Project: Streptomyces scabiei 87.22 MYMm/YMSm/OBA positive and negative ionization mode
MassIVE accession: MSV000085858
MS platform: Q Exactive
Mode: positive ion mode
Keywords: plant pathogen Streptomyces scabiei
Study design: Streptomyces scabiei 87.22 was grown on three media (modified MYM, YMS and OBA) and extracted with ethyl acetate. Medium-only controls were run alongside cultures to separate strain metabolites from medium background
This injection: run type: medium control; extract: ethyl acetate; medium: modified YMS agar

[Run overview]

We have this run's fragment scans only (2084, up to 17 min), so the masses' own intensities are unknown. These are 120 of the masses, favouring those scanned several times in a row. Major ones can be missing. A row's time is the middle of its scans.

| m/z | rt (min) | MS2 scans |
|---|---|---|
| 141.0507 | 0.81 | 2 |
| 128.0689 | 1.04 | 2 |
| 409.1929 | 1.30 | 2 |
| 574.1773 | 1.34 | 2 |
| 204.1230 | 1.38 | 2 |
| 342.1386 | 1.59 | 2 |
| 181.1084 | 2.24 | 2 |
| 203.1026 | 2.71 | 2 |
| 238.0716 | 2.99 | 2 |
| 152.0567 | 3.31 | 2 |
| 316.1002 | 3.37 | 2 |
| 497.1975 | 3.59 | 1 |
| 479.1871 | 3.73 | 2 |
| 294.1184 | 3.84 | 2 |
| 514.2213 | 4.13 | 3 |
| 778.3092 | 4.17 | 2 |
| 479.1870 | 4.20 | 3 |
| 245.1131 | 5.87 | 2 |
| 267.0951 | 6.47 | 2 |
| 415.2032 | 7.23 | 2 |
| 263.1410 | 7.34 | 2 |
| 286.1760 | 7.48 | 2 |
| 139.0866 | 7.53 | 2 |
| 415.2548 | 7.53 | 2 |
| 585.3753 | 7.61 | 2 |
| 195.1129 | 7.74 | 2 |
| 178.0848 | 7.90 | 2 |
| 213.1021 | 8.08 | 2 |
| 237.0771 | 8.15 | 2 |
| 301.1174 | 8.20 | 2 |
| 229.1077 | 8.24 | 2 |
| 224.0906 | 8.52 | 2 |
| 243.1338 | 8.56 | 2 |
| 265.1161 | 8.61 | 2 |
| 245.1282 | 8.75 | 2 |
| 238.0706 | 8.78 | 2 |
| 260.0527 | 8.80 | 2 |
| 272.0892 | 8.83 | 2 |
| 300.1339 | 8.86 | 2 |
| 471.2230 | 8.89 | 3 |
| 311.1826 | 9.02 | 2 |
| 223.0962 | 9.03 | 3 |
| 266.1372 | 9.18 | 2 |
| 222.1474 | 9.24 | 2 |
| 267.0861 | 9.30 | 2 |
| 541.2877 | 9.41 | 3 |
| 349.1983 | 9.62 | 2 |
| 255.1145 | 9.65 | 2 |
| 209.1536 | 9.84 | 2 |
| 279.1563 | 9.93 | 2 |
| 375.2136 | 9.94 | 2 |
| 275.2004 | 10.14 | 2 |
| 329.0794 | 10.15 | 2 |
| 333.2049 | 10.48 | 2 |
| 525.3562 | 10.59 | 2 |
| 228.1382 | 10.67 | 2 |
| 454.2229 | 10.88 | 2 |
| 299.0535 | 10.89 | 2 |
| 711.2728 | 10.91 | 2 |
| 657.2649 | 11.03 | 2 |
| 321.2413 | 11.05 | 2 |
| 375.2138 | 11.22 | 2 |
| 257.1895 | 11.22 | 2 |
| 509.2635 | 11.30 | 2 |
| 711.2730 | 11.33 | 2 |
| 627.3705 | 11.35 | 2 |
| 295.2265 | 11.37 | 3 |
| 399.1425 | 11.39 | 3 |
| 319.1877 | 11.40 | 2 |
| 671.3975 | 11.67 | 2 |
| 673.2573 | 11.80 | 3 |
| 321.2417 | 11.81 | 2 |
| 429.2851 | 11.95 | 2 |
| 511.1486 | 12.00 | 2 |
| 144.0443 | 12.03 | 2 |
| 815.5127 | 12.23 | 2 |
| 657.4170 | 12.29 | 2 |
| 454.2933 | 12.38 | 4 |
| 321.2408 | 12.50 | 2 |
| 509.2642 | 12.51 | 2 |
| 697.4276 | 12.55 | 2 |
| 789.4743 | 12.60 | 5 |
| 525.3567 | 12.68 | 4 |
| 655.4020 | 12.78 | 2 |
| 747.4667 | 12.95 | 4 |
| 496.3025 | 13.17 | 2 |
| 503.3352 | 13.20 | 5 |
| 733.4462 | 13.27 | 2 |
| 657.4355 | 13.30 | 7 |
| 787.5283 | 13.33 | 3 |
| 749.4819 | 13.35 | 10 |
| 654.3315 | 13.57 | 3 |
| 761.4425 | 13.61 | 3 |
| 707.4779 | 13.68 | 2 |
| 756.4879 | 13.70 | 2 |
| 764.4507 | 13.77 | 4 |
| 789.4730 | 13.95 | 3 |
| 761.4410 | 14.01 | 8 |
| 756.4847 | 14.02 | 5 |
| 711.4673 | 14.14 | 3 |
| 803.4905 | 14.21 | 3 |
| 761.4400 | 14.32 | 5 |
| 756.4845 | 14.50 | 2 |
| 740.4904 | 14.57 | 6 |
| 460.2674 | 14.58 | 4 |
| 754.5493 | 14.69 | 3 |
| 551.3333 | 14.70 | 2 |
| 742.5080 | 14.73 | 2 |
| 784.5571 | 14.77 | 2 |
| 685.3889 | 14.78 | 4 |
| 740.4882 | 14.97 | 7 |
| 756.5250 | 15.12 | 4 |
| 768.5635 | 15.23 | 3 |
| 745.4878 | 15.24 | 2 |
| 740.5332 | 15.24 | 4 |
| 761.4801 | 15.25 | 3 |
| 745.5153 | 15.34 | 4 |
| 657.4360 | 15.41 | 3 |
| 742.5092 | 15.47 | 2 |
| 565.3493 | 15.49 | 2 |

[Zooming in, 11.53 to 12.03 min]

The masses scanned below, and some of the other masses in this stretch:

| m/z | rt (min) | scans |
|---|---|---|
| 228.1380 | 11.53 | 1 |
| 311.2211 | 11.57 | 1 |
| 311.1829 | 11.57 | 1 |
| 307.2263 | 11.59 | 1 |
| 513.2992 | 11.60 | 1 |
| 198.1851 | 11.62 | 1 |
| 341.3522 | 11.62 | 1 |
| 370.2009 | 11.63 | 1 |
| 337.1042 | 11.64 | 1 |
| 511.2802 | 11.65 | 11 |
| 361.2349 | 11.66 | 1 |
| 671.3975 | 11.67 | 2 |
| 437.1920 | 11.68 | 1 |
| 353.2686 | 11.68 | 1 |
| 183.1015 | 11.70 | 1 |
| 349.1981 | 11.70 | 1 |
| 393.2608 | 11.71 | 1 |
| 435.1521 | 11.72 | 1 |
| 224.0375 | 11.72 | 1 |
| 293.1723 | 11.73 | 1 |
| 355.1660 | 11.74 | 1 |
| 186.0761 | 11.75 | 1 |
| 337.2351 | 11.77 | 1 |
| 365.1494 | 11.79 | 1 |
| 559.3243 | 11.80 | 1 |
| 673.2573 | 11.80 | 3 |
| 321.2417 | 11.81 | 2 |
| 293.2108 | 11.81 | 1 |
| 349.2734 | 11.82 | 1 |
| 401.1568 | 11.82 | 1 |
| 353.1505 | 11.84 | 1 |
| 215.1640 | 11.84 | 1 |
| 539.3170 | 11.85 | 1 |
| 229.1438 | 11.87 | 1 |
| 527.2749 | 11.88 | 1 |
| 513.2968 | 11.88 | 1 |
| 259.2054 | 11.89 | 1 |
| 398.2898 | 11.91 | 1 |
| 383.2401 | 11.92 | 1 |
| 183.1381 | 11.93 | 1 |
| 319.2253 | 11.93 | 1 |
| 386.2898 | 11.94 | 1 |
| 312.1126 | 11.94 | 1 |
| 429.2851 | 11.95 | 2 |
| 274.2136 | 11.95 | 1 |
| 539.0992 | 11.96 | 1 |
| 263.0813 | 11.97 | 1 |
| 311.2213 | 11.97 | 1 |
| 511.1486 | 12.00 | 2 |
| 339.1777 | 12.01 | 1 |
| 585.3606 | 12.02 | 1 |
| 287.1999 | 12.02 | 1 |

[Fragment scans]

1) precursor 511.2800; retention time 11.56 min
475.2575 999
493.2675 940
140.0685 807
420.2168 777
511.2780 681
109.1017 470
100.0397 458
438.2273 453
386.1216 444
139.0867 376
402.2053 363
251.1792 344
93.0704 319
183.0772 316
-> C29H39N2O6+; most likely C29H38N2O6 as [M+H]+. No structure assigned. This scan alone may not settle the call.
Annotated peaks: 93.0704 = C7H9+; 100.0397 = C4H6NO2+; 109.1017 = C8H13+; 139.0867 = C7H11N2O+; 183.0772 = C8H11N2O3+; 251.1792 = C19H23+; 402.2053 = C23H30O6+•; 420.2168 = C26H30NO4+ loss of C3H9NO2; 438.2273 = C26H32NO5+ loss of C3H7NO; 511.2780 = C29H39N2O6+ (precursor)

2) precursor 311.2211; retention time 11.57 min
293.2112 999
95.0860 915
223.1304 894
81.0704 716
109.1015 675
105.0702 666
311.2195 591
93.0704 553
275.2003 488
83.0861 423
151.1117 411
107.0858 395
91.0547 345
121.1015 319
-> The ion is C18H31O4+.
Annotated peaks: 81.0704 = C6H9+; 83.0861 = C6H11+; 91.0547 = C7H7+; 93.0704 = C7H9+; 95.0860 = C7H11+; 105.0702 = C8H9+; 107.0858 = C8H11+; 109.1015 = C8H13+; 121.1015 = C9H13+; 151.1117 = C10H15O+; 275.2003 = C18H27O2+ loss of 2 H2O; 293.2112 = C18H29O3+ loss of H2O; 311.2195 = C18H31O4+ (precursor)

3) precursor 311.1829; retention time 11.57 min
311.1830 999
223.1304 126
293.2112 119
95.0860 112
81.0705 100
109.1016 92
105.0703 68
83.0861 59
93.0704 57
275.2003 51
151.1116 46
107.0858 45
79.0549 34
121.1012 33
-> Ion formula probably C15H28NaO5+. Another ion of the same compound would help confirm this.
Annotated peaks: 79.0549 = C6H7+; 81.0705 = C6H9+; 83.0861 = C6H11+; 93.0704 = C7H9+; 95.0860 = C7H11+; 105.0703 = C8H9+; 107.0858 = C8H11+; 109.1016 = C8H13+; 121.1012 = C9H13+; 151.1116 = C10H15O+; 223.1304 = C11H20NaO3+ loss of C4H8O2; 311.1830 = C15H28NaO5+ (precursor)

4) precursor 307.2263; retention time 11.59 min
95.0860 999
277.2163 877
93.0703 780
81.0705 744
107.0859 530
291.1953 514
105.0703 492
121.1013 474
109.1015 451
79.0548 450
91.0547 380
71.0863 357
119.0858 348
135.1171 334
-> Tentatively the lipid MG 16:3 (C19H32O4, [M+H-H2O]+).
Annotated peaks: 71.0863 = C5H11+; 79.0548 = C6H7+; 81.0705 = C6H9+; 91.0547 = C7H7+; 93.0703 = C7H9+; 95.0860 = C7H11+; 105.0703 = C8H9+; 107.0859 = C8H11+; 109.1015 = C8H13+; 119.0858 = C9H11+; 121.1013 = C9H13+; 135.1171 = C10H15+; 277.2163 = C18H29O2+ loss of CH2O; 291.1953 = C18H27O3+ loss of CH4

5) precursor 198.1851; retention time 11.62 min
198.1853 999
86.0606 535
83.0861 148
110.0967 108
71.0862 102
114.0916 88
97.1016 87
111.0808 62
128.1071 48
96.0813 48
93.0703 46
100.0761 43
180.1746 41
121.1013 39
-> C12H24NO+; most likely C12H23NO as [M+H]+. No structure assigned.
Annotated peaks: 71.0862 = C5H11+; 83.0861 = C6H11+; 86.0606 = C4H8NO+; 93.0703 = C7H9+; 96.0813 = C6H10N+; 97.1016 = C7H13+; 100.0761 = C5H10NO+ loss of C7H14; 110.0967 = C7H12N+ loss of C5H12O; 111.0808 = C7H11O+ loss of C5H13N; 114.0916 = C6H12NO+ loss of C6H12; 121.1013 = C9H13+; 128.1071 = C7H14NO+ loss of C5H10; 180.1746 = C12H22N+ loss of H2O; 198.1853 = C12H24NO+ (precursor)

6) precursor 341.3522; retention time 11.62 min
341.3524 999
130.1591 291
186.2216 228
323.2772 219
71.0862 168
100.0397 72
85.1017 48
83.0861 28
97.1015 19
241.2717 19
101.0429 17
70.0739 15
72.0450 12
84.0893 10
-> [M+H]+ of C21H44N2O; a weak lead is 1-dodecyl-3-octylurea, CCCCCCCCCCCCNC(=O)NCCCCCCCC or something close to it.
Annotated peaks: 71.0862 = C5H11+; 72.0450 = C3H6NO+; 83.0861 = C6H11+; 85.1017 = C6H13+; 97.1015 = C7H13+; 130.1591 = C8H20N+; 186.2216 = C12H28N+; 341.3524 = C21H45N2O+ (precursor)

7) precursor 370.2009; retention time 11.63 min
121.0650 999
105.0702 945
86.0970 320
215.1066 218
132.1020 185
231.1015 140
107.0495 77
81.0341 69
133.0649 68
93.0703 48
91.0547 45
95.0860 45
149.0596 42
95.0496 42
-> The ion is C22H28NO4+.
Annotated peaks: 81.0341 = C5H5O+; 91.0547 = C7H7+; 93.0703 = C7H9+; 95.0496 = C6H7O+; 95.0860 = C7H11+; 105.0702 = C8H9+; 107.0495 = C7H7O+; 121.0650 = C8H9O+; 133.0649 = C9H9O+; 149.0596 = C9H9O2+; 215.1066 = C14H15O2+; 231.1015 = C14H15O3+

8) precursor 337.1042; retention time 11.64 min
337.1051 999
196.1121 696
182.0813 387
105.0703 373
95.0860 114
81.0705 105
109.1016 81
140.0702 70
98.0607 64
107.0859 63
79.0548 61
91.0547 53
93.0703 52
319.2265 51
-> Ion formula probably C18H18NaO5+.

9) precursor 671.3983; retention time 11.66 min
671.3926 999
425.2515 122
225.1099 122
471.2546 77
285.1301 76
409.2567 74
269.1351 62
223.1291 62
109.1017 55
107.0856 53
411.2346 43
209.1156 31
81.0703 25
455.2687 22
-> Fragments with one fitting formula: 109.1017 C8H13+, 107.0856 C8H11+, 81.0703 C6H9+. No formula scored well. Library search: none.

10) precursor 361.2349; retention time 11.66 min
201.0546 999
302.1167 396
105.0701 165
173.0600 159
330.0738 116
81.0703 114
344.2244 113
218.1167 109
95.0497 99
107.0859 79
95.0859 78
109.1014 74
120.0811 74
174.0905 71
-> Fragments with one fitting formula: 120.0811 C8H10N+, 109.1014 C8H13+, 107.0859 C8H11+, 105.0701 C8H9+, 95.0859 C7H11+, 95.0497 C6H7O+, 81.0703 C6H9+. No formula scored well. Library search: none.

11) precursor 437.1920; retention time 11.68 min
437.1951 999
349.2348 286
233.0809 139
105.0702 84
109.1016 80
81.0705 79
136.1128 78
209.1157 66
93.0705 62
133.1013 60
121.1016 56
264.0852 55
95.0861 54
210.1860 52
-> Fragments with one fitting formula: 133.1013 C10H13+, 121.1016 C9H13+, 109.1016 C8H13+, 105.0702 C8H9+, 95.0861 C7H11+, 93.0705 C7H9+, 81.0705 C6H9+. No formula scored well. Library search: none.

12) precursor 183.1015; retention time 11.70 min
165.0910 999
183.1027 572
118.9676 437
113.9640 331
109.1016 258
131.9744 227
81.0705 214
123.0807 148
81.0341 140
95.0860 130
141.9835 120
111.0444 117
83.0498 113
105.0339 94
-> C10H15O3+; most likely C10H14O3 as [M+H]+. No structure assigned.
Annotated peaks: 81.0341 = C5H5O+; 81.0705 = C6H9+; 83.0498 = C5H7O+; 95.0860 = C7H11+ loss of C3H4O3; 105.0339 = C7H5O+; 109.1016 = C8H13+ loss of C2H2O3; 111.0444 = C6H7O2+ loss of C4H8O; 123.0807 = C8H11O+ loss of C2H4O2; 165.0910 = C10H13O2+ loss of H2O; 183.1027 = C10H15O3+ (precursor)

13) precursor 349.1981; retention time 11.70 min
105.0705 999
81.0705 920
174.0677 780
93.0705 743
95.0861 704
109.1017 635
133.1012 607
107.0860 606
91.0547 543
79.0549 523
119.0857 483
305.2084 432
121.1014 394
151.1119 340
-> Precursor loses CO2 to 305.2084. Fragments with one fitting formula: 151.1119 C10H15O+, 133.1012 C10H13+, 121.1014 C9H13+, 119.0857 C9H11+, 109.1017 C8H13+, 107.0860 C8H11+, 105.0705 C8H9+, 95.0861 C7H11+, 93.0705 C7H9+, 91.0547 C7H7+, 81.0705 C6H9+. No formula scored well. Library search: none.

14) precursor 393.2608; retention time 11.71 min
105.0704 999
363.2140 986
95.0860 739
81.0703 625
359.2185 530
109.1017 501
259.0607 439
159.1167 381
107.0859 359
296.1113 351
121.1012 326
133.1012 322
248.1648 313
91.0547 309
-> Fragments with one fitting formula: 159.1167 C12H15+, 133.1012 C10H13+, 121.1012 C9H13+, 109.1017 C8H13+, 107.0859 C8H11+, 105.0704 C8H9+, 95.0860 C7H11+, 91.0547 C7H7+, 81.0703 C6H9+. No formula scored well. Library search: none.

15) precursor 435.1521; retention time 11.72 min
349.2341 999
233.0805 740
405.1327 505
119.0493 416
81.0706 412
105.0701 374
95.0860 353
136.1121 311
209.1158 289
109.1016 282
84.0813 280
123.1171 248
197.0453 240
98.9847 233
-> Fragments with one fitting formula: 136.1121 C9H14N+, 123.1171 C9H15+, 109.1016 C8H13+, 105.0701 C8H9+, 95.0860 C7H11+, 84.0813 C5H10N+. No formula scored well. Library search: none.

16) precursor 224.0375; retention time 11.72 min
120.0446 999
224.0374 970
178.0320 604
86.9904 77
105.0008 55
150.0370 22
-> [M+H]+ of C10H9NO3S; probably Dihydroaeruginoic acid, O=C(O)C1CSC(c2ccccc2O)=N1 or a near isomer.
Possible structures for C10H9NO3S [M+H]+ (probability): 0.46 Dihydroaeruginoic acid, O=C(O)C1CSC(c2ccccc2O)=N1; 0.54 something else
Annotated peaks: 86.9904 = C3H3OS+; 105.0008 = C3H5O2S+; 120.0446 = C7H6NO+; 178.0320 = C9H8NOS+ loss of CH2O2; 224.0374 = C10H10NO3S+ (precursor)

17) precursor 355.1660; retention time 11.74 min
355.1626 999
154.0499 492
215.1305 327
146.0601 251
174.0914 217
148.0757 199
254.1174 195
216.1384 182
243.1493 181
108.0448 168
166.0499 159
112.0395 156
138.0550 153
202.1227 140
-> Formula candidates: C20H23N2O4+ 0.76. Under C20H23N2O4+: peaks explained: 254.1174 C16H16NO2+, 243.1493 C15H19N2O+, 216.1384 C14H18NO+, 202.1227 C13H16NO+, 174.0914 C11H12NO+, 166.0499 C8H8NO3+, 154.0499 C7H8NO3+, 148.0757 C9H10NO+, 146.0601 C9H8NO+, 138.0550 C7H8NO2+, 112.0395 C5H6NO2+, 108.0448 C6H6NO+. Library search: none.

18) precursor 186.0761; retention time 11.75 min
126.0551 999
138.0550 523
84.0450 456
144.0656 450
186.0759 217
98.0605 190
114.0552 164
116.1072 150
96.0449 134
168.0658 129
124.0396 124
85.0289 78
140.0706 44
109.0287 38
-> The ion is C8H12NO4+.
Annotated peaks: 84.0450 = C4H6NO+; 85.0289 = C4H5O2+; 96.0449 = C5H6NO+ loss of C3H6O3; 98.0605 = C5H8NO+ loss of C3H4O3; 114.0552 = C5H8NO2+ loss of C3H4O2; 124.0396 = C6H6NO2+ loss of C2H6O2; 126.0551 = C6H8NO2+ loss of C2H4O2; 138.0550 = C7H8NO2+ loss of CH4O2; 140.0706 = C7H10NO2+ loss of CH2O2; 144.0656 = C6H10NO3+ loss of C2H2O; 168.0658 = C8H10NO3+ loss of H2O; 186.0759 = C8H12NO4+ (precursor)

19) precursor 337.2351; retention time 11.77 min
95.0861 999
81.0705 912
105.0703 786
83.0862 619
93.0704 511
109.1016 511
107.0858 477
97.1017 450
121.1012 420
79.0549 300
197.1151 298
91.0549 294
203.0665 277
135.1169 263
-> Ion formula probably C18H34NaO4+. This spectrum alone may not be enough to confirm it.
Annotated peaks: 79.0549 = C6H7+; 81.0705 = C6H9+; 83.0862 = C6H11+; 91.0549 = C7H7+; 93.0704 = C7H9+; 95.0861 = C7H11+; 97.1017 = C7H13+; 105.0703 = C8H9+; 107.0858 = C8H11+; 109.1016 = C8H13+; 121.1012 = C9H13+; 135.1169 = C10H15+; 197.1151 = C9H18NaO3+

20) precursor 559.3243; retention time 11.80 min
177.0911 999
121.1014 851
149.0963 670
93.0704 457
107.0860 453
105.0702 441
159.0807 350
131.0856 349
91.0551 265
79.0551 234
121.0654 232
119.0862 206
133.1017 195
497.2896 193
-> Fragments with one fitting formula: 149.0963 C10H13O+, 133.1017 C10H13+, 131.0856 C10H11+, 121.1014 C9H13+, 121.0654 C8H9O+, 119.0862 C9H11+, 107.0860 C8H11+, 105.0702 C8H9+, 93.0704 C7H9+. No formula scored well. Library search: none.

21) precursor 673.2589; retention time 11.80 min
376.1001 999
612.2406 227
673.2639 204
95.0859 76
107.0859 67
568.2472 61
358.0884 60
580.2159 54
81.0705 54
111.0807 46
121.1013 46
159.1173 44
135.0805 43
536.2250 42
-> Fragments with one fitting formula: 107.0859 C8H11+, 95.0859 C7H11+, 81.0705 C6H9+. No formula scored well. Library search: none.

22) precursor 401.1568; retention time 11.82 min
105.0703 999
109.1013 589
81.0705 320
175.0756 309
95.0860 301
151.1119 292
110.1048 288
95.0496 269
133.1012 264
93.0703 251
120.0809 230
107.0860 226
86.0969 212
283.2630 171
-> Fragments with one fitting formula: 151.1119 C10H15O+, 133.1012 C10H13+, 120.0809 C8H10N+, 109.1013 C8H13+, 107.0860 C8H11+, 105.0703 C8H9+, 95.0860 C7H11+, 95.0496 C6H7O+, 93.0703 C7H9+, 86.0969 C5H12N+, 81.0705 C6H9+. No formula scored well. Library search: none.

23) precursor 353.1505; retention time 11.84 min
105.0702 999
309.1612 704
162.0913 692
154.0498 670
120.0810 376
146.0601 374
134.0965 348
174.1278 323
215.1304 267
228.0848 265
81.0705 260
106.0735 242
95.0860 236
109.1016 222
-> Precursor loses CO2 to 309.1612. Fragments with one fitting formula: 174.1278 C12H16N+, 154.0498 C7H8NO3+, 134.0965 C9H12N+, 120.0810 C8H10N+, 109.1016 C8H13+, 105.0702 C8H9+, 95.0860 C7H11+. Formula candidates: C20H21N2O4+ 0.13. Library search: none.

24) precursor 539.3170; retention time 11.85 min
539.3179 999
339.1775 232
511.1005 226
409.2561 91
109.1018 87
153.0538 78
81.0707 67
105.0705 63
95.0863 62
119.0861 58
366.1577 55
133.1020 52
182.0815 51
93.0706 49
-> Fragments with one fitting formula: 119.0861 C9H11+, 109.1018 C8H13+, 105.0705 C8H9+. No formula scored well. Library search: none.

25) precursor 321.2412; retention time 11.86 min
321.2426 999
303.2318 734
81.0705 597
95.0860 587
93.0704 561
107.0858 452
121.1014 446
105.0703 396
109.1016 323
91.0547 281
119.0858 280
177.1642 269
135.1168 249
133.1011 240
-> The ion is C20H33O3+.
Annotated peaks: 81.0705 = C6H9+; 91.0547 = C7H7+; 93.0704 = C7H9+; 95.0860 = C7H11+; 105.0703 = C8H9+; 107.0858 = C8H11+; 109.1016 = C8H13+; 119.0858 = C9H11+; 121.1014 = C9H13+; 133.1011 = C10H13+; 135.1168 = C10H15+; 177.1642 = C13H21+; 303.2318 = C20H31O2+ loss of H2O; 321.2426 = C20H33O3+ (precursor)

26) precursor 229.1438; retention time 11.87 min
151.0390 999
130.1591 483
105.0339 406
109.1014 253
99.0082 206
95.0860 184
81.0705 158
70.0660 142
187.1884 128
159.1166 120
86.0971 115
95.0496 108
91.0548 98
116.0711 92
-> Fragments with one fitting formula: 109.1014 C8H13+, 99.0082 C4H3O3+, 95.0860 C7H11+, 95.0496 C6H7O+, 81.0705 C6H9+. No formula scored well. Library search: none.

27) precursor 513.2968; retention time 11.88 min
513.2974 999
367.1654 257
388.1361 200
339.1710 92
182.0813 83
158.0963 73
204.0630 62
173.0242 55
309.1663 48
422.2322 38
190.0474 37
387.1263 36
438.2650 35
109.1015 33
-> Precursor loses C2H5NO2 to 438.2650. Fragments with one fitting formula: 158.0963 C11H12N+, 109.1015 C8H13+. No formula scored well. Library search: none.

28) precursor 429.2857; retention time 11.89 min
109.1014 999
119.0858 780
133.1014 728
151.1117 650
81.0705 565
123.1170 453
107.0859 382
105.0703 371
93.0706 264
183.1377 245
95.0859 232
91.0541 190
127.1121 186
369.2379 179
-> C23H41O7+; most likely C23H40O7 as [M+H]+. No structure assigned.
Possible structures for C23H40O7 [M+H]+ (probability): 0.06 CCCCCC(CC(O)CC(=O)OC(CC=CC(=O)OC)CCCCC)OC(C)=O (in silico); 0.04 CCCCCC1CC(OC)CC(=O)OC(CCCCC)CC(OC(C)=O)CC(=O)O1 (in silico); 0.90 something else
Annotated peaks: 81.0705 = C6H9+; 91.0541 = C7H7+; 93.0706 = C7H9+; 95.0859 = C7H11+; 105.0703 = C8H9+; 107.0859 = C8H11+; 109.1014 = C8H13+; 119.0858 = C9H11+; 123.1170 = C9H15+; 127.1121 = C8H15O+; 133.1014 = C10H13+; 151.1117 = C10H15O+; 183.1377 = C11H19O2+

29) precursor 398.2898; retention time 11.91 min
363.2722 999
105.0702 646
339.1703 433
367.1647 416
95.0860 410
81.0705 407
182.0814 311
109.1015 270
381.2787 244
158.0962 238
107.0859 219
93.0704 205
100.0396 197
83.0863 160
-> Fragments with one fitting formula: 158.0962 C11H12N+, 109.1015 C8H13+, 107.0859 C8H11+, 105.0702 C8H9+, 100.0396 C4H6NO2+, 95.0860 C7H11+, 93.0704 C7H9+, 81.0705 C6H9+. No formula scored well. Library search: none.

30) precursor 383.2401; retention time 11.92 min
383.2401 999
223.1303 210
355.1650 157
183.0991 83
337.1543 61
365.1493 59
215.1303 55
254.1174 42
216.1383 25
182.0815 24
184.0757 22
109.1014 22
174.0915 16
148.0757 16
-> Fragments with one fitting formula: 109.1014 C8H13+. No formula scored well. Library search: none.

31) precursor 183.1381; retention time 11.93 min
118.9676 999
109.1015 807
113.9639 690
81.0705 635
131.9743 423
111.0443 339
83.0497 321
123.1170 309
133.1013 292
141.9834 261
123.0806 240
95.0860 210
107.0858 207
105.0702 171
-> C11H19O2+; most likely C11H18O2 as [M+H]+. No structure assigned.
Annotated peaks: 81.0705 = C6H9+; 83.0497 = C5H7O+; 95.0860 = C7H11+ loss of C4H8O2; 105.0702 = C8H9+; 107.0858 = C8H11+ loss of C3H8O2; 109.1015 = C8H13+ loss of C3H6O2; 111.0443 = C6H7O2+ loss of C5H12; 123.0806 = C8H11O+ loss of C3H8O; 123.1170 = C9H15+ loss of C2H4O2; 133.1013 = C10H13+

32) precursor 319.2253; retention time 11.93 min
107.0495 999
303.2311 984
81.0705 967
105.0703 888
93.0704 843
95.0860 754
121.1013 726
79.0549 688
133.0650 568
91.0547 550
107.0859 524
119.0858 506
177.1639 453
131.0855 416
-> Ion formula probably C20H31O3+.
Annotated peaks: 79.0549 = C6H7+; 81.0705 = C6H9+; 91.0547 = C7H7+; 93.0704 = C7H9+; 95.0860 = C7H11+; 105.0703 = C8H9+; 107.0495 = C7H7O+; 107.0859 = C8H11+; 119.0858 = C9H11+; 121.1013 = C9H13+; 131.0855 = C10H11+; 133.0650 = C9H9O+; 177.1639 = C13H21+

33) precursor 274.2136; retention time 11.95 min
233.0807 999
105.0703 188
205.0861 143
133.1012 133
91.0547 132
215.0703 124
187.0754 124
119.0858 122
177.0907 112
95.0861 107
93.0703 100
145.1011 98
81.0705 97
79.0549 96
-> Fragments with one fitting formula: 95.0861 C7H11+, 93.0703 C7H9+, 81.0705 C6H9+, 79.0549 C6H7+. No formula scored well. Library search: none.

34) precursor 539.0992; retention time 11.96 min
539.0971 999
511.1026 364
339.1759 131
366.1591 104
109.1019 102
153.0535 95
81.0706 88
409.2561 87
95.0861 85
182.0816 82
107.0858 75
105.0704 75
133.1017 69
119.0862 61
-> Fragments with one fitting formula: 133.1017 C10H13+, 119.0862 C9H11+, 109.1019 C8H13+, 107.0858 C8H11+, 105.0704 C8H9+, 95.0861 C7H11+. No formula scored well. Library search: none.

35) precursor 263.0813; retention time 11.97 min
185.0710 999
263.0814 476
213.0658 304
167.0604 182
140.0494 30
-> The ion is C16H11N2O2+.

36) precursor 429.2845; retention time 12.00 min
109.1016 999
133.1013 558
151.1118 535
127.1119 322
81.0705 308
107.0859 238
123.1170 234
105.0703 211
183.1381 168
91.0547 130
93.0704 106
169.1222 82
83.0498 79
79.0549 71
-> C23H41O7+; most likely C23H40O7 as [M+H]+. No structure assigned.
Possible structures for C23H40O7 [M+H]+ (probability): 0.06 CCCCCC(CC(O)CC(=O)OC(CC=CC(=O)OC)CCCCC)OC(C)=O (in silico); 0.04 CCCCCC1CC(OC)CC(=O)OC(CCCCC)CC(OC(C)=O)CC(=O)O1 (in silico); 0.90 something else
Annotated peaks: 79.0549 = C6H7+; 81.0705 = C6H9+; 83.0498 = C5H7O+; 91.0547 = C7H7+; 93.0704 = C7H9+; 105.0703 = C8H9+; 107.0859 = C8H11+; 109.1016 = C8H13+; 123.1170 = C9H15+; 127.1119 = C8H15O+; 133.1013 = C10H13+; 151.1118 = C10H15O+; 169.1222 = C10H17O2+; 183.1381 = C11H19O2+

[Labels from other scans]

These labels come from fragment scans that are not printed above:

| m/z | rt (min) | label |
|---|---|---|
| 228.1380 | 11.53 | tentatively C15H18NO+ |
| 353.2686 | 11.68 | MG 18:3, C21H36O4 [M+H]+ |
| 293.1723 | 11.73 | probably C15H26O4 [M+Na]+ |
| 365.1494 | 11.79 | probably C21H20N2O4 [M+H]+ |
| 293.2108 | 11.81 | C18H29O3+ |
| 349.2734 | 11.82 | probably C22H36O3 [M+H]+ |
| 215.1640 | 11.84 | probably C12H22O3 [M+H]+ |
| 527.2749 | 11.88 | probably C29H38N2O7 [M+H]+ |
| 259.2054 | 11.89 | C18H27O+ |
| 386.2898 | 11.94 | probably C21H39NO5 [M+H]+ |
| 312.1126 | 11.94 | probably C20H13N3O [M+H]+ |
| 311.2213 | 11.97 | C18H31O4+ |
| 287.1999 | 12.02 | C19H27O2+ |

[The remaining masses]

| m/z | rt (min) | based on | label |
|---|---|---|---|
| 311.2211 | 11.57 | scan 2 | C18H31O4+ |
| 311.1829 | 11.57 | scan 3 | tentatively C15H28NaO5+ |
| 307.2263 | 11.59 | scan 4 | tentatively MG 16:3, C19H32O4 [M+H-H2O]+ |
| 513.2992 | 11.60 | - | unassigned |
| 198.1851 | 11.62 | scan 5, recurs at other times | probably C12H23NO [M+H]+ (perhaps background, or a peak's tail) |
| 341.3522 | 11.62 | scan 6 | tentatively 1-dodecyl-3-octylurea or an isomer, C21H44N2O [M+H]+, usually a lab contaminant |
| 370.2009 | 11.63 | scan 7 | C22H28NO4+ |
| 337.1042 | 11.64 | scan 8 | tentatively C18H18NaO5+ |
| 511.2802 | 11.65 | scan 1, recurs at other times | probably C29H38N2O6 [M+H]+ (perhaps background, or a peak's tail) |
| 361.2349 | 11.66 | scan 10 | unassigned |
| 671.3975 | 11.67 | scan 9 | unassigned |
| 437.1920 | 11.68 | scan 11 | unassigned |
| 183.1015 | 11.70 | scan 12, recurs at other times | probably C10H14O3 [M+H]+ (perhaps background, or a peak's tail) |
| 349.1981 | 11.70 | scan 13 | unassigned |
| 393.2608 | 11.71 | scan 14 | unassigned |
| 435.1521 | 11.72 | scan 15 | unassigned |
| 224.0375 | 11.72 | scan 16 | likely Dihydroaeruginoic acid or an isomer, C10H9NO3S [M+H]+ |
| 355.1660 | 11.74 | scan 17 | unassigned |
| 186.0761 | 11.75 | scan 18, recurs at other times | C8H12NO4+ (perhaps background, or a peak's tail) |
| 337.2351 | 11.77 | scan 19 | tentatively C18H34NaO4+ |
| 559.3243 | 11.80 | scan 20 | unassigned |
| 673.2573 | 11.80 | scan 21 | unassigned |
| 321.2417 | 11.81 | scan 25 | C20H33O3+ |
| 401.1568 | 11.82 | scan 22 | unassigned |
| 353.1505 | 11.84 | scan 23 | unassigned |
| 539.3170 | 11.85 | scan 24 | unassigned |
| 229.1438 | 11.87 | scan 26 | unassigned |
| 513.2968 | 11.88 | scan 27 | unassigned |
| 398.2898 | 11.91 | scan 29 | unassigned |
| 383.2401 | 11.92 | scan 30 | unassigned |
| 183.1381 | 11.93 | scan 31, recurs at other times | probably C11H18O2 [M+H]+ (perhaps background, or a peak's tail) |
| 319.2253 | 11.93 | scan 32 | tentatively C20H31O3+ |
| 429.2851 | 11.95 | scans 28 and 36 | probably C23H40O7 [M+H]+ |
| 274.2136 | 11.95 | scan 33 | unassigned |
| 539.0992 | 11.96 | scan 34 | unassigned |
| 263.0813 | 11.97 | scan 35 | probably C16H11N2O2+ |
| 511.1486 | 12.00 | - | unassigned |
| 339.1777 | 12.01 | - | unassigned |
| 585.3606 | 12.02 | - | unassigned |